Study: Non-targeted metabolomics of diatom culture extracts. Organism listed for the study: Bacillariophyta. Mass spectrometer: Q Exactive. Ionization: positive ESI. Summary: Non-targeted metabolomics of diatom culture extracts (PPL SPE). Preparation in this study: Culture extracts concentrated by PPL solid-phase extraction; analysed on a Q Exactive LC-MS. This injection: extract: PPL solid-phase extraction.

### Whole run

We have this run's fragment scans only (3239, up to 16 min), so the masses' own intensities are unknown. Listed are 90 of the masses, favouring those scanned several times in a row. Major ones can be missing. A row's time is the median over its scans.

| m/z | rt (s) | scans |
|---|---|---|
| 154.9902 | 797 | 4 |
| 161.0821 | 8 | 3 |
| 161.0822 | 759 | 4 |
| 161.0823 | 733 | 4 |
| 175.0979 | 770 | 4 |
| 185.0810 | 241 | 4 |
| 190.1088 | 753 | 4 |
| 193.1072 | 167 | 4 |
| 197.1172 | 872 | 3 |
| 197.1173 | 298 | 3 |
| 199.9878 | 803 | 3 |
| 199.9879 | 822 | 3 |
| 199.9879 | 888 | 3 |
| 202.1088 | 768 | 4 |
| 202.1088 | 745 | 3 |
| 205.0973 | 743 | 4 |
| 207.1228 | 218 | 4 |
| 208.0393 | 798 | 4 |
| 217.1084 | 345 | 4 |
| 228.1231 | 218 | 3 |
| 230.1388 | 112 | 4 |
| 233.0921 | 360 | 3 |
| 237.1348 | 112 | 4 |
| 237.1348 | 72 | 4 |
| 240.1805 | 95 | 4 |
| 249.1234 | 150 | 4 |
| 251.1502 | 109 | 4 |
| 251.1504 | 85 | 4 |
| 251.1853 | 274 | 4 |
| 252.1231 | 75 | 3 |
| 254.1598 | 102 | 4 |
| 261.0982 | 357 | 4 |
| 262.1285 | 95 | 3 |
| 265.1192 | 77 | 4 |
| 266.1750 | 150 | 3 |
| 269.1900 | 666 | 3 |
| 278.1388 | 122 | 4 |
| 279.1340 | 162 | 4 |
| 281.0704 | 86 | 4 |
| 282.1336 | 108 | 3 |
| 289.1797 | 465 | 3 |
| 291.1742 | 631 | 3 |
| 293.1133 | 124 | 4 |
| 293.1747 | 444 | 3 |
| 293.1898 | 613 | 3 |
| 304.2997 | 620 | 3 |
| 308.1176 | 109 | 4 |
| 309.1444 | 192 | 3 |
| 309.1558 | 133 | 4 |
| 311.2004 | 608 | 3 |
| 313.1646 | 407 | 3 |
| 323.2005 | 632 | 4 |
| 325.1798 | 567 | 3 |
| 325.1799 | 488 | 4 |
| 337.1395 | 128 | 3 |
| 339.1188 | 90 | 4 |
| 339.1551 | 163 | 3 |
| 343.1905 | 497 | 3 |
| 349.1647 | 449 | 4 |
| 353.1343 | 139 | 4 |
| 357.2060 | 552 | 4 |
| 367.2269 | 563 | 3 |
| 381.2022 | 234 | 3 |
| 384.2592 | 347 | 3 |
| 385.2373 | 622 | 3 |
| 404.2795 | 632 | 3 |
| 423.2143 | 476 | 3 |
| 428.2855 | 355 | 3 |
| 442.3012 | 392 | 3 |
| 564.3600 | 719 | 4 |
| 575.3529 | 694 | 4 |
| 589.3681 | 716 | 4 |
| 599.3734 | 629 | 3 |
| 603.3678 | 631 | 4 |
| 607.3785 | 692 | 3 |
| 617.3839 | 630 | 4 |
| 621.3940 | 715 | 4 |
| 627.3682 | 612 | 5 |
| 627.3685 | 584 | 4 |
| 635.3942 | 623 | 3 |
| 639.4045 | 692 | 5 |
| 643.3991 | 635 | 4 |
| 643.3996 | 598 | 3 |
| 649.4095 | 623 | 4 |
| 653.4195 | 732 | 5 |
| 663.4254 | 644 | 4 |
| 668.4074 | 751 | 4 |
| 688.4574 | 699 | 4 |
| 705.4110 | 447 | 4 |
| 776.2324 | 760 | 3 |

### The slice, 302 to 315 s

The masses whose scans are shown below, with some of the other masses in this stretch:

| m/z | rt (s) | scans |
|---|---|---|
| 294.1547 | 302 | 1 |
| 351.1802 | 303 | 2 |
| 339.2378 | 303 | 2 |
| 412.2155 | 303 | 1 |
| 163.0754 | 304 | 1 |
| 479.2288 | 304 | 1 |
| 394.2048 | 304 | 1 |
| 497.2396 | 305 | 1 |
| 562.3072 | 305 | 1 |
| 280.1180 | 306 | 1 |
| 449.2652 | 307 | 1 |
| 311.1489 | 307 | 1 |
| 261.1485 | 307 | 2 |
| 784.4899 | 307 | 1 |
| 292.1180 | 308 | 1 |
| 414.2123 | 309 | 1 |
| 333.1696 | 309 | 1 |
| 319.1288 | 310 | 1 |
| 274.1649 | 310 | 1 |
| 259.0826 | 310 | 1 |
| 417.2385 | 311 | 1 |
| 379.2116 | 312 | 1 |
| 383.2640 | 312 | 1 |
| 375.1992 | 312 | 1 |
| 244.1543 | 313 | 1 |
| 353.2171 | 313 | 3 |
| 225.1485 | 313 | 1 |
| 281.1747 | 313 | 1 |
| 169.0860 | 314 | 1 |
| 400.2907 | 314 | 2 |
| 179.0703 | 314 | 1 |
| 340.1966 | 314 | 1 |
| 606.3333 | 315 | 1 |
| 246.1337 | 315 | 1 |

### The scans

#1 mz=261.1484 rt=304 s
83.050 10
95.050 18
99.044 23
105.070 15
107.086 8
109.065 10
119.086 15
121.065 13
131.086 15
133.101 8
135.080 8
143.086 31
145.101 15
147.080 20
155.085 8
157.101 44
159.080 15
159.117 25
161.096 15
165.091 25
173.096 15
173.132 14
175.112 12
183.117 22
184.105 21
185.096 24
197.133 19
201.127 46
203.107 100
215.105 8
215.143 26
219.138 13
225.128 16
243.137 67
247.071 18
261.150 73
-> The ion is C16H21O3+. Estimated probability 1.00.
Peak assignments:
m/z 83.050 C5H7O+
m/z 95.050 C6H7O+
m/z 99.044 C5H7O2+
m/z 105.070 C8H9+
m/z 107.086 C8H11+
m/z 109.065 C7H9O+
m/z 119.086 C9H11+
m/z 121.065 C8H9O+
m/z 131.086 C10H11+
m/z 143.086 C11H11+
m/z 147.080 C10H11O+
m/z 155.085 C12H11+
m/z 157.101 C12H13+
m/z 159.080 C11H11O+
m/z 159.117 C12H15+
m/z 161.096 C11H13O+
m/z 165.091 C10H13O2+ (loss of C6H8O)
m/z 173.096 C12H13O+ (loss of C4H8O2)
m/z 173.132 C13H17+ (loss of C3H4O3)
m/z 175.112 C12H15O+ (loss of C4H6O2)
m/z 183.117 C14H15+ (loss of C2H6O3)
m/z 185.096 C13H13O+ (loss of C3H8O2)
m/z 197.133 C15H17+ (loss of CH2O2 + H2O)
m/z 201.127 C14H17O+ (loss of C2H4O2)
m/z 203.107 C13H15O2+ (loss of C3H6O)
m/z 215.143 C15H19O+ (loss of CH2O2)
m/z 219.138 C14H19O2+ (loss of C2H2O)
m/z 225.128 C16H17O+ (loss of 2 H2O)
m/z 243.137 C16H19O2+ (loss of H2O)
m/z 261.150 precursor

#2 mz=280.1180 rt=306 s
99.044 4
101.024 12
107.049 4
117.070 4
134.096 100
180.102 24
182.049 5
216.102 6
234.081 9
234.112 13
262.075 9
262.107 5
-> C14H18NO5+; most likely C14H17NO5 as [M+H]+. No structure assigned. Estimated probability 1.00.
Peak assignments:
m/z 99.044 C5H7O2+
m/z 101.024 C4H5O3+
m/z 107.049 C7H7O+
m/z 117.070 C9H9+
m/z 134.096 C9H12N+
m/z 180.102 C10H14NO2+
m/z 216.102 C13H14NO2+ (loss of CH2O2 + H2O)
m/z 234.112 C13H16NO3+ (loss of CH2O2)
m/z 262.107 C14H16NO4+ (loss of H2O)

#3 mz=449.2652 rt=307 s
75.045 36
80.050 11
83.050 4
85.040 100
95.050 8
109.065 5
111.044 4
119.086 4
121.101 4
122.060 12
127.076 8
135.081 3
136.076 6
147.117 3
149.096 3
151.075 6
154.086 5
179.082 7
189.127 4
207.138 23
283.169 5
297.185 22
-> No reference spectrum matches. No confident formula. Small ions: 151.075 C9H11O2+, 136.076 C8H10NO+, 127.076 C7H11O2+, 122.060 C7H8NO+, 95.050 C6H7O+.

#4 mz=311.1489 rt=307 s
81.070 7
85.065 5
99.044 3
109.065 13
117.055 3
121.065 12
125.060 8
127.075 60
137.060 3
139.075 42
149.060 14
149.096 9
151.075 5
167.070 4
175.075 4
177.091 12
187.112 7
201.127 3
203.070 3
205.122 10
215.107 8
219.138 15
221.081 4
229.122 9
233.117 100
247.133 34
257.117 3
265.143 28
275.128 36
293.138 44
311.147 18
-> C16H23O6+; most likely C16H22O6 as [M+H]+. No structure assigned. Estimated probability 0.93.
Peak assignments:
m/z 81.070 C6H9+
m/z 85.065 C5H9O+
m/z 109.065 C7H9O+
m/z 121.065 C8H9O+
m/z 125.060 C7H9O2+
m/z 127.075 C7H11O2+
m/z 139.075 C8H11O2+
m/z 149.060 C9H9O2+
m/z 151.075 C9H11O2+
m/z 175.075 C11H11O2+
m/z 177.091 C11H13O2+
m/z 187.112 C13H15O+
m/z 205.122 C13H17O2+
m/z 215.107 C14H15O2+
m/z 219.138 C14H19O2+ (loss of C2H4O4)
m/z 221.081 C12H13O4+ (loss of C4H10O2)
m/z 229.122 C15H17O2+
m/z 233.117 C14H17O3+ (loss of C2H6O3)
m/z 247.133 C15H19O3+ (loss of CH2O2 + H2O)
m/z 265.143 C15H21O4+ (loss of CH2O2)
m/z 275.128 C16H19O4+ (loss of 2 H2O)
m/z 293.138 C16H21O5+ (loss of H2O)
m/z 311.147 precursor

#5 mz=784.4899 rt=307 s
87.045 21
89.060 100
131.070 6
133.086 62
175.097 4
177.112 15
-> [M+NH4]+ of C34H70O18, probably HO-PEG17-OH, OCCOCCOCCOCCOCCOCCOCCOCCOCCOCCOCCOCCOCCOCCOCCOCCOCCO. Estimated probability 0.87. Class: Organooxygen compounds.
Peak assignments:
m/z 87.045 C4H7O2+
m/z 89.060 C4H9O2+ from *CCOCCO
m/z 131.070 C6H11O3+
m/z 177.112 C8H17O4+ from *CCOCCOCCOCCO
Possible structures for C34H70O18 [M+NH4]+ (probability):
HO-PEG17-OH, OCCOCCOCCOCCOCCOCCOCCOCCOCCOCCOCCOCCOCCOCCOCCOCCOCCO, p=0.87
none of these, p=0.13

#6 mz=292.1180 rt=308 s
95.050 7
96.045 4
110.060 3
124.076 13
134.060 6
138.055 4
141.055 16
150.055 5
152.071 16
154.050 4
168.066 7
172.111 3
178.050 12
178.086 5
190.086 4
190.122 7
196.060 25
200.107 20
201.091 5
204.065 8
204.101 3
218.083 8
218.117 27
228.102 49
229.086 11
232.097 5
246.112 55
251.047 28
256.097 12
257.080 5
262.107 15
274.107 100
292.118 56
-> C15H18NO5+; most likely C15H17NO5 as [M+H]+. No structure assigned. Estimated probability 0.85.
Peak assignments:
m/z 95.050 C6H7O+
m/z 124.076 C7H10NO+
m/z 134.060 C8H8NO+
m/z 141.055 C7H9O3+
m/z 150.055 C8H8NO2+
m/z 152.071 C8H10NO2+
m/z 154.050 C7H8NO3+
m/z 168.066 C8H10NO3+
m/z 178.050 C9H8NO3+
m/z 178.086 C10H12NO2+
m/z 190.122 C12H16NO+
m/z 196.060 C9H10NO4+ (loss of C6H8O)
m/z 200.107 C13H14NO+ (loss of C2H4O4)
m/z 201.091 C13H13O2+ (loss of C2H5NO3)
m/z 204.065 C11H10NO3+ (loss of C4H8O2)
m/z 218.117 C13H16NO2+ (loss of C2H2O3)
m/z 228.102 C14H14NO2+ (loss of CH2O2 + H2O)
m/z 229.086 C14H13O3+ (loss of CH5NO2)
m/z 232.097 C13H14NO3+ (loss of C2H4O2)
m/z 246.112 C14H16NO3+ (loss of CH2O2)
m/z 256.097 C15H14NO3+ (loss of 2 H2O)
m/z 257.080 C15H13O4+ (loss of H2O + NH3)
m/z 262.107 C14H16NO4+ (loss of CH2O)
m/z 274.107 C15H16NO4+ (loss of H2O)
m/z 292.118 precursor

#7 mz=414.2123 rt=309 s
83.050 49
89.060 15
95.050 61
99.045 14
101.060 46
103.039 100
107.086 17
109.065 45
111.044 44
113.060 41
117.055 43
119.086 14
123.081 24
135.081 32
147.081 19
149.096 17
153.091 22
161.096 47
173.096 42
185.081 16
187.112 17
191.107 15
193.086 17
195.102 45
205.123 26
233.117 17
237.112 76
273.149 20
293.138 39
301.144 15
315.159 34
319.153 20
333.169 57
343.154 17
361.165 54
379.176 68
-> C20H32NO8+; most likely C20H28O8 as [M+NH4]+. No structure assigned. Estimated probability 0.97.
Peak assignments:
m/z 83.050 C5H7O+
m/z 89.060 C4H9O2+
m/z 95.050 C6H7O+
m/z 99.045 C5H7O2+
m/z 101.060 C5H9O2+
m/z 103.039 C4H7O3+
m/z 107.086 C8H11+
m/z 109.065 C7H9O+
m/z 111.044 C6H7O2+
m/z 113.060 C6H9O2+
m/z 117.055 C5H9O3+
m/z 119.086 C9H11+
m/z 147.081 C10H11O+
m/z 153.091 C9H13O2+
m/z 161.096 C11H13O+
m/z 173.096 C12H13O+
m/z 185.081 C9H13O4+
m/z 187.112 C13H15O+
m/z 191.107 C12H15O2+
m/z 193.086 C11H13O3+
m/z 195.102 C11H15O3+
m/z 205.123 C13H17O2+
m/z 233.117 C14H17O3+
m/z 237.112 C13H17O4+
m/z 273.149 C17H21O3+
m/z 293.138 C16H21O5+
m/z 301.144 C18H21O4+
m/z 315.159 C19H23O4+
m/z 319.153 C18H23O5+
m/z 333.169 C19H25O5+
m/z 343.154 C20H23O5+
m/z 361.165 C20H25O6+ (loss of 2 H2O + NH3)
m/z 379.176 C20H27O7+ (loss of H2O + NH3)

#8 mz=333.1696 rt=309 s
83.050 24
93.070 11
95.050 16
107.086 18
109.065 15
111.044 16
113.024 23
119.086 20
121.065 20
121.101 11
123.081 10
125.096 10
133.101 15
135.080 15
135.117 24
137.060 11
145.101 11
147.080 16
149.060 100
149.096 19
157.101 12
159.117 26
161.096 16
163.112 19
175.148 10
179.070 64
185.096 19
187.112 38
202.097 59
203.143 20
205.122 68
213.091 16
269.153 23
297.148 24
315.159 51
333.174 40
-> The ion is C19H25O5+. Estimated probability 1.00.
Peak assignments:
m/z 83.050 C5H7O+
m/z 93.070 C7H9+
m/z 95.050 C6H7O+
m/z 107.086 C8H11+
m/z 109.065 C7H9O+
m/z 111.044 C6H7O2+
m/z 113.024 C5H5O3+
m/z 119.086 C9H11+
m/z 121.065 C8H9O+
m/z 125.096 C8H13O+
m/z 135.117 C10H15+
m/z 137.060 C8H9O2+
m/z 147.080 C10H11O+
m/z 149.060 C9H9O2+
m/z 157.101 C12H13+
m/z 159.117 C12H15+
m/z 161.096 C11H13O+
m/z 163.112 C11H15O+
m/z 175.148 C13H19+
m/z 179.070 C10H11O3+
m/z 185.096 C13H13O+
m/z 187.112 C13H15O+
m/z 203.143 C14H19O+
m/z 205.122 C13H17O2+
m/z 213.091 C14H13O2+
m/z 269.153 C18H21O2+ (loss of CH2O2 + H2O)
m/z 297.148 C19H21O3+ (loss of 2 H2O)
m/z 315.159 C19H23O4+ (loss of H2O)
m/z 333.174 precursor

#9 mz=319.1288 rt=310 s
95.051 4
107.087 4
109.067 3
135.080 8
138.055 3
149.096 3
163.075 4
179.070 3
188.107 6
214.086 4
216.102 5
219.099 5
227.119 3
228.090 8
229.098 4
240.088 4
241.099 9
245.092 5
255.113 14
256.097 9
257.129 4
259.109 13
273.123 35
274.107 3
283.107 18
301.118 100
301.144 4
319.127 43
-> C16H19N2O5+; most likely C16H18N2O5 as [M+H]+. No structure assigned. Estimated probability 0.89.
Peak assignments:
m/z 188.107 C12H14NO+
m/z 216.102 C13H14NO2+
m/z 229.098 C13H13N2O2+ (loss of C3H6O3)
m/z 245.092 C13H13N2O3+ (loss of C3H6O2)
m/z 255.113 C15H15N2O2+ (loss of CH2O2 + H2O)
m/z 256.097 C15H14NO3+ (loss of CH5NO2)
m/z 259.109 C14H15N2O3+ (loss of C2H4O2)
m/z 273.123 C15H17N2O3+ (loss of CH2O2)
m/z 283.107 C16H15N2O3+ (loss of 2 H2O)
m/z 301.118 C16H17N2O4+ (loss of H2O)
m/z 319.127 precursor

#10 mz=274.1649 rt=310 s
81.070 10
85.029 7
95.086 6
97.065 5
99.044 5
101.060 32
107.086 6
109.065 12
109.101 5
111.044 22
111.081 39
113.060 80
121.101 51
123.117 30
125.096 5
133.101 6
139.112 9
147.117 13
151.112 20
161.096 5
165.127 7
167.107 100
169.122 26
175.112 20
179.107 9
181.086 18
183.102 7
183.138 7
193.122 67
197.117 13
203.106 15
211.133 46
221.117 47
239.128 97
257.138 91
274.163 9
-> The ion is C13H24NO5+. Estimated probability 1.00.
Peak assignments:
m/z 81.070 C6H9+
m/z 85.029 C4H5O2+
m/z 95.086 C7H11+
m/z 97.065 C6H9O+
m/z 99.044 C5H7O2+
m/z 101.060 C5H9O2+
m/z 107.086 C8H11+
m/z 109.065 C7H9O+
m/z 109.101 C8H13+
m/z 111.044 C6H7O2+
m/z 111.081 C7H11O+
m/z 113.060 C6H9O2+
m/z 123.117 C9H15+
m/z 125.096 C8H13O+
m/z 139.112 C9H15O+
m/z 147.117 C11H15+
m/z 151.112 C10H15O+
m/z 161.096 C11H13O+
m/z 165.127 C11H17O+
m/z 167.107 C10H15O2+
m/z 169.122 C10H17O2+
m/z 175.112 C12H15O+
m/z 179.107 C11H15O2+
m/z 181.086 C10H13O3+
m/z 183.102 C10H15O3+ (loss of C3H9NO2)
m/z 183.138 C11H19O2+ (loss of C2H5NO3)
m/z 193.122 C12H17O2+
m/z 197.117 C11H17O3+ (loss of C2H7NO2)
m/z 203.106 C13H15O2+
m/z 211.133 C12H19O3+ (loss of CH5NO2)
m/z 221.117 C13H17O3+ (loss of 2 H2O + NH3)
m/z 239.128 C13H19O4+ (loss of H2O + NH3)
m/z 257.138 C13H21O5+ (loss of NH3)
m/z 274.163 precursor

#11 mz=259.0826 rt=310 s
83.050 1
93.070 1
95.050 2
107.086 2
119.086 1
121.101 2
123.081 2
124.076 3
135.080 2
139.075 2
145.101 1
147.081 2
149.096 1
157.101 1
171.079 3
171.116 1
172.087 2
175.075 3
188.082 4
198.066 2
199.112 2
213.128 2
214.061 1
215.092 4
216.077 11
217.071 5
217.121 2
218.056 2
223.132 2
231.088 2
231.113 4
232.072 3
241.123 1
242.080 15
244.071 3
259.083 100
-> C12H11N4O3+; most likely C12H10N4O3 as [M+H]+. No structure assigned. Estimated probability 0.81.
Peak assignments:
m/z 83.050 C5H7O+
m/z 95.050 C6H7O+
m/z 119.086 C9H11+
m/z 147.081 C10H11O+
m/z 171.079 C10H9N3+•
m/z 172.087 C10H10N3+ (loss of C2HNO3)
m/z 188.082 C10H10N3O+ (loss of C2HNO2)
m/z 198.066 C11H8N3O+ (loss of CH3NO2)
m/z 214.061 C11H8N3O2+ (loss of CH3NO)
m/z 215.092 C11H11N4O+ (loss of CO2)
m/z 216.077 C11H10N3O2+ (loss of HNCO)
m/z 218.056 C10H8N3O3+ (loss of C2H3N)
m/z 231.088 C11H11N4O2+ (loss of CO)
m/z 232.072 C11H10N3O3+ (loss of HCN)
m/z 242.080 C12H10N4O2+•
m/z 259.083 precursor

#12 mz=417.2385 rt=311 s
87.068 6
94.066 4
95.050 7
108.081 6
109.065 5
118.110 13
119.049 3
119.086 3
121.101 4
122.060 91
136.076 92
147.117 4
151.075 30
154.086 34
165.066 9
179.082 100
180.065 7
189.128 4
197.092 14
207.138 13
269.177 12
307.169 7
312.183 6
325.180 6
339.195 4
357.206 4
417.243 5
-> Ion formula probably C23H33N2O5+. Estimated probability 0.51.
Peak assignments:
m/z 95.050 C6H7O+
m/z 108.081 C7H10N+
m/z 109.065 C7H9O+
m/z 122.060 C7H8NO+
m/z 136.076 C8H10NO+
m/z 147.117 C11H15+
m/z 151.075 C9H11O2+
m/z 154.086 C8H12NO2+
m/z 165.066 C8H9N2O2+
m/z 179.082 C9H11N2O2+
m/z 180.065 C9H10NO3+
m/z 197.092 C9H13N2O3+
m/z 207.138 C13H19O2+
m/z 269.177 C18H23NO+•
m/z 307.169 C21H23O2+
m/z 325.180 C21H25O3+ (loss of C2H8N2O2)
m/z 339.195 C22H27O3+ (loss of CH6N2O2)
m/z 357.206 C22H29O4+ (loss of CH4N2O)
m/z 417.243 precursor

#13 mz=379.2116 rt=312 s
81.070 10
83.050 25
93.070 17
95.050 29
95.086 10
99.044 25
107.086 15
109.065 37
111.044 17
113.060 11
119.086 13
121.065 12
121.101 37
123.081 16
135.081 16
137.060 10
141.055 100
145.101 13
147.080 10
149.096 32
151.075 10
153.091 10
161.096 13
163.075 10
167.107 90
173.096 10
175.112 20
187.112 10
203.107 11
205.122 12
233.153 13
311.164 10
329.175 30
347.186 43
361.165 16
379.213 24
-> The ion is C21H31O6+. Estimated probability 0.99.
Peak assignments:
m/z 81.070 C6H9+
m/z 83.050 C5H7O+
m/z 93.070 C7H9+
m/z 95.050 C6H7O+
m/z 95.086 C7H11+
m/z 99.044 C5H7O2+
m/z 107.086 C8H11+
m/z 109.065 C7H9O+
m/z 111.044 C6H7O2+
m/z 113.060 C6H9O2+
m/z 119.086 C9H11+
m/z 121.065 C8H9O+
m/z 137.060 C8H9O2+
m/z 141.055 C7H9O3+
m/z 147.080 C10H11O+
m/z 151.075 C9H11O2+
m/z 153.091 C9H13O2+
m/z 161.096 C11H13O+
m/z 163.075 C10H11O2+
m/z 167.107 C10H15O2+
m/z 173.096 C12H13O+
m/z 175.112 C12H15O+
m/z 187.112 C13H15O+
m/z 203.107 C13H15O2+
m/z 205.122 C13H17O2+
m/z 233.153 C15H21O2+
m/z 311.164 C20H23O3+
m/z 329.175 C20H25O4+
m/z 347.186 C20H27O5+ (loss of CH4O)
m/z 379.213 precursor

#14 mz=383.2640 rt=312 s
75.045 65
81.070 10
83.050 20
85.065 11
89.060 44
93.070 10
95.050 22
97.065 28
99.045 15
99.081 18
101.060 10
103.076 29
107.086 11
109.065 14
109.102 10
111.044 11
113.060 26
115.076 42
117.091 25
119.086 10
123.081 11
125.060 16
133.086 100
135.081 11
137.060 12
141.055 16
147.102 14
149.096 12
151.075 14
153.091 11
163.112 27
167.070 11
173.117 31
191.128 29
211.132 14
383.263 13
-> [M+H]+ of C18H38O8; a weak lead is CC(O)COC(C)COCC(COCC(C)OC(C)CO)OCC(C)O or something close to it. Estimated probability 0.50.
Peak assignments:
m/z 75.045 C3H7O2+
m/z 81.070 C6H9+
m/z 83.050 C5H7O+
m/z 85.065 C5H9O+
m/z 89.060 C4H9O2+
m/z 93.070 C7H9+
m/z 95.050 C6H7O+
m/z 97.065 C6H9O+
m/z 99.045 C5H7O2+
m/z 99.081 C6H11O+
m/z 101.060 C5H9O2+
m/z 103.076 C5H11O2+
m/z 107.086 C8H11+
m/z 109.065 C7H9O+
m/z 109.102 C8H13+
m/z 111.044 C6H7O2+
m/z 113.060 C6H9O2+
m/z 115.076 C6H11O2+
m/z 117.091 C6H13O2+
m/z 119.086 C9H11+
m/z 125.060 C7H9O2+
m/z 137.060 C8H9O2+
m/z 141.055 C7H9O3+
m/z 147.102 C7H15O3+
m/z 151.075 C9H11O2+
m/z 153.091 C9H13O2+
m/z 163.112 C11H15O+
m/z 167.070 C9H11O3+
m/z 173.117 C9H17O3+
m/z 191.128 C9H19O4+
m/z 383.263 precursor

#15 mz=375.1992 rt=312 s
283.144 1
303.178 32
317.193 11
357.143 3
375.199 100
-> C16H32NaO8+; most likely C16H32O8 as [M+Na]+. No structure assigned. Estimated probability 0.97.
Peak assignments:
m/z 303.178 C13H28NaO6+ (loss of C3H4O2)
m/z 317.193 C14H30NaO6+ (loss of C2H2O2)
m/z 375.199 precursor

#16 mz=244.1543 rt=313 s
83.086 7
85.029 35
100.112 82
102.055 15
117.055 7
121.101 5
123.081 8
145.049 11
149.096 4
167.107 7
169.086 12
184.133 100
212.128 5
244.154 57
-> The ion is C12H22NO4+. Estimated probability 1.00.
Peak assignments:
m/z 83.086 C6H11+
m/z 85.029 C4H5O2+
m/z 100.112 C6H14N+
m/z 102.055 C4H8NO2+
m/z 117.055 C5H9O3+
m/z 145.049 C6H9O4+ (loss of C6H13N)
m/z 167.107 C10H15O2+ (loss of C2H7NO2)
m/z 169.086 C9H13O3+ (loss of C3H9NO)
m/z 184.133 C10H18NO2+ (loss of C2H4O2)
m/z 212.128 C11H18NO3+ (loss of CH4O)
m/z 244.154 precursor

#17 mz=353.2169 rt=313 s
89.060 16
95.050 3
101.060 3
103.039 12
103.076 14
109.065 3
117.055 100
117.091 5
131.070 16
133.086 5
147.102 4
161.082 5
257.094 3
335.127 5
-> Comes out with scan 15, and together they fit one molecule, C16H32O8, as [M+Na]+ there and [M+H]+ here. That would make the ion C16H33O8+.
Peak assignments:
m/z 89.060 C4H9O2+
m/z 103.039 C4H7O3+
m/z 103.076 C5H11O2+
m/z 117.055 C5H9O3+
m/z 117.091 C6H13O2+
m/z 131.070 C6H11O3+
m/z 161.082 C7H13O4+

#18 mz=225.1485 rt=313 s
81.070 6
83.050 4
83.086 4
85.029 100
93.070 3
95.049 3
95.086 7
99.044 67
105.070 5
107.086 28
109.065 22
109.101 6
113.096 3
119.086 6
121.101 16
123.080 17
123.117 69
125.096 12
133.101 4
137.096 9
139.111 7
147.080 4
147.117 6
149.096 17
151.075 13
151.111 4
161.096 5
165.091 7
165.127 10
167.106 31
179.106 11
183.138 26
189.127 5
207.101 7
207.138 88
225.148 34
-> The ion is C13H21O3+. Estimated probability 1.00.
Peak assignments:
m/z 81.070 C6H9+
m/z 85.029 C4H5O2+
m/z 95.086 C7H11+
m/z 99.044 C5H7O2+
m/z 105.070 C8H9+
m/z 107.086 C8H11+
m/z 109.065 C7H9O+
m/z 109.101 C8H13+
m/z 119.086 C9H11+
m/z 123.117 C9H15+
m/z 125.096 C8H13O+
m/z 137.096 C9H13O+ (loss of C4H8O2)
m/z 139.111 C9H15O+ (loss of C4H6O2)
m/z 147.080 C10H11O+
m/z 147.117 C11H15+ (loss of C2H6O3)
m/z 151.075 C9H11O2+ (loss of C4H10O)
m/z 151.111 C10H15O+ (loss of C3H6O2)
m/z 161.096 C11H13O+
m/z 165.091 C10H13O2+ (loss of C3H8O)
m/z 165.127 C11H17O+ (loss of C2H4O2)
m/z 167.106 C10H15O2+ (loss of C3H6O)
m/z 179.106 C11H15O2+ (loss of C2H6O)
m/z 183.138 C11H19O2+ (loss of C2H2O)
m/z 189.127 C13H17O+ (loss of 2 H2O)
m/z 207.138 C13H19O2+ (loss of H2O)
m/z 225.148 precursor

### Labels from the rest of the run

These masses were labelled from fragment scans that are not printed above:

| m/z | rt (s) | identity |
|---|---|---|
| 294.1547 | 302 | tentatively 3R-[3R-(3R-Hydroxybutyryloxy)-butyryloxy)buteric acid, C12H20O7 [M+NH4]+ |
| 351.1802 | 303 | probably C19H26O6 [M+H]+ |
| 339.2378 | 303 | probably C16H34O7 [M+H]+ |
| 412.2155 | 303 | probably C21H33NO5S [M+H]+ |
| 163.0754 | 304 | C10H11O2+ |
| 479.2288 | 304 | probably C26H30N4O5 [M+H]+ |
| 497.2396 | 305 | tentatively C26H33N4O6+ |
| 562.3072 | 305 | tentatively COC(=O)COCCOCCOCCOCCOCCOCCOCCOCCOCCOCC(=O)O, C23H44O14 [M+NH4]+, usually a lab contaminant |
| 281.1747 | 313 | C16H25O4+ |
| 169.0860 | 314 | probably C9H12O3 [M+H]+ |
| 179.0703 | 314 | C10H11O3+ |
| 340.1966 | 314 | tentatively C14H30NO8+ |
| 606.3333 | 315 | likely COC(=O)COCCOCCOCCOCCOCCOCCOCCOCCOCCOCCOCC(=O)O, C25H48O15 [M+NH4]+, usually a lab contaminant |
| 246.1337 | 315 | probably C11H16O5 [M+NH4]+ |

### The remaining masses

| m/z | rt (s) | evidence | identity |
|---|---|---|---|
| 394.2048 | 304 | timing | probably [M+H-H2O]+ of the molecule that gives 412.2155 (C21H33NO5S) |
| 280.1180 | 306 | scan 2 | probably C14H17NO5 [M+H]+ |
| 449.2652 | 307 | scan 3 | not assigned |
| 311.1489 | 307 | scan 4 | probably C16H22O6 [M+H]+ |
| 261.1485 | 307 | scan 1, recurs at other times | C16H21O3+ (perhaps background, or a peak's tail) |
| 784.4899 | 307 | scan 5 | likely HO-PEG17-OH, C34H70O18 [M+NH4]+, usually a lab contaminant |
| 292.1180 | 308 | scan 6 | probably C15H17NO5 [M+H]+ |
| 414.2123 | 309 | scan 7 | probably C20H28O8 [M+NH4]+ |
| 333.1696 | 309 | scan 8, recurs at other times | C19H25O5+ (perhaps background, or a peak's tail) |
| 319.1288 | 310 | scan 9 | probably C16H18N2O5 [M+H]+ |
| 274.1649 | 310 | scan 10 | C13H24NO5+ |
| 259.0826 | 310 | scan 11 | probably C12H10N4O3 [M+H]+ |
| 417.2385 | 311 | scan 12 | tentatively C23H33N2O5+ |
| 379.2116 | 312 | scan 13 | C21H31O6+ |
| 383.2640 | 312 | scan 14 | tentatively CC(O)COC(C)COCC(COCC(C)OC(C)CO)OCC(C)O or an isomer, C18H38O8 [M+H]+, usually a lab contaminant |
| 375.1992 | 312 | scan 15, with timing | probably [M+Na]+ of the molecule that gives 353.2171 (C16H32O8) |
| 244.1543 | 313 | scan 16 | C12H22NO4+ |
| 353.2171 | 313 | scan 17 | probably C16H32O8 [M+H]+ |
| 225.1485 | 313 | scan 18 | C13H21O3+ |
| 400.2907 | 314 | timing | probably [M+NH4]+ of the molecule that gives 383.2640 (tentatively CC(O)COC(C)COCC(COCC(C)OC(C)CO)OCC(C)O or an isomer), usually a lab contaminant |

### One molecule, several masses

- At 303 s, 2 masses probably come from one molecule, C21H33NO5S: 412.2155 [M+H]+ and 394.2048 [M+H-H2O]+.
- At 312 s, 2 masses probably come from one molecule, tentatively CC(O)COC(C)COCC(COCC(C)OC(C)CO)OCC(C)O or an isomer (C18H38O8), usually a lab contaminant: 383.2640 [M+H]+ and 400.2907 [M+NH4]+.
- At 313 s, 2 masses probably come from one molecule, C16H32O8: 353.2171 [M+H]+ and 375.1992 [M+Na]+.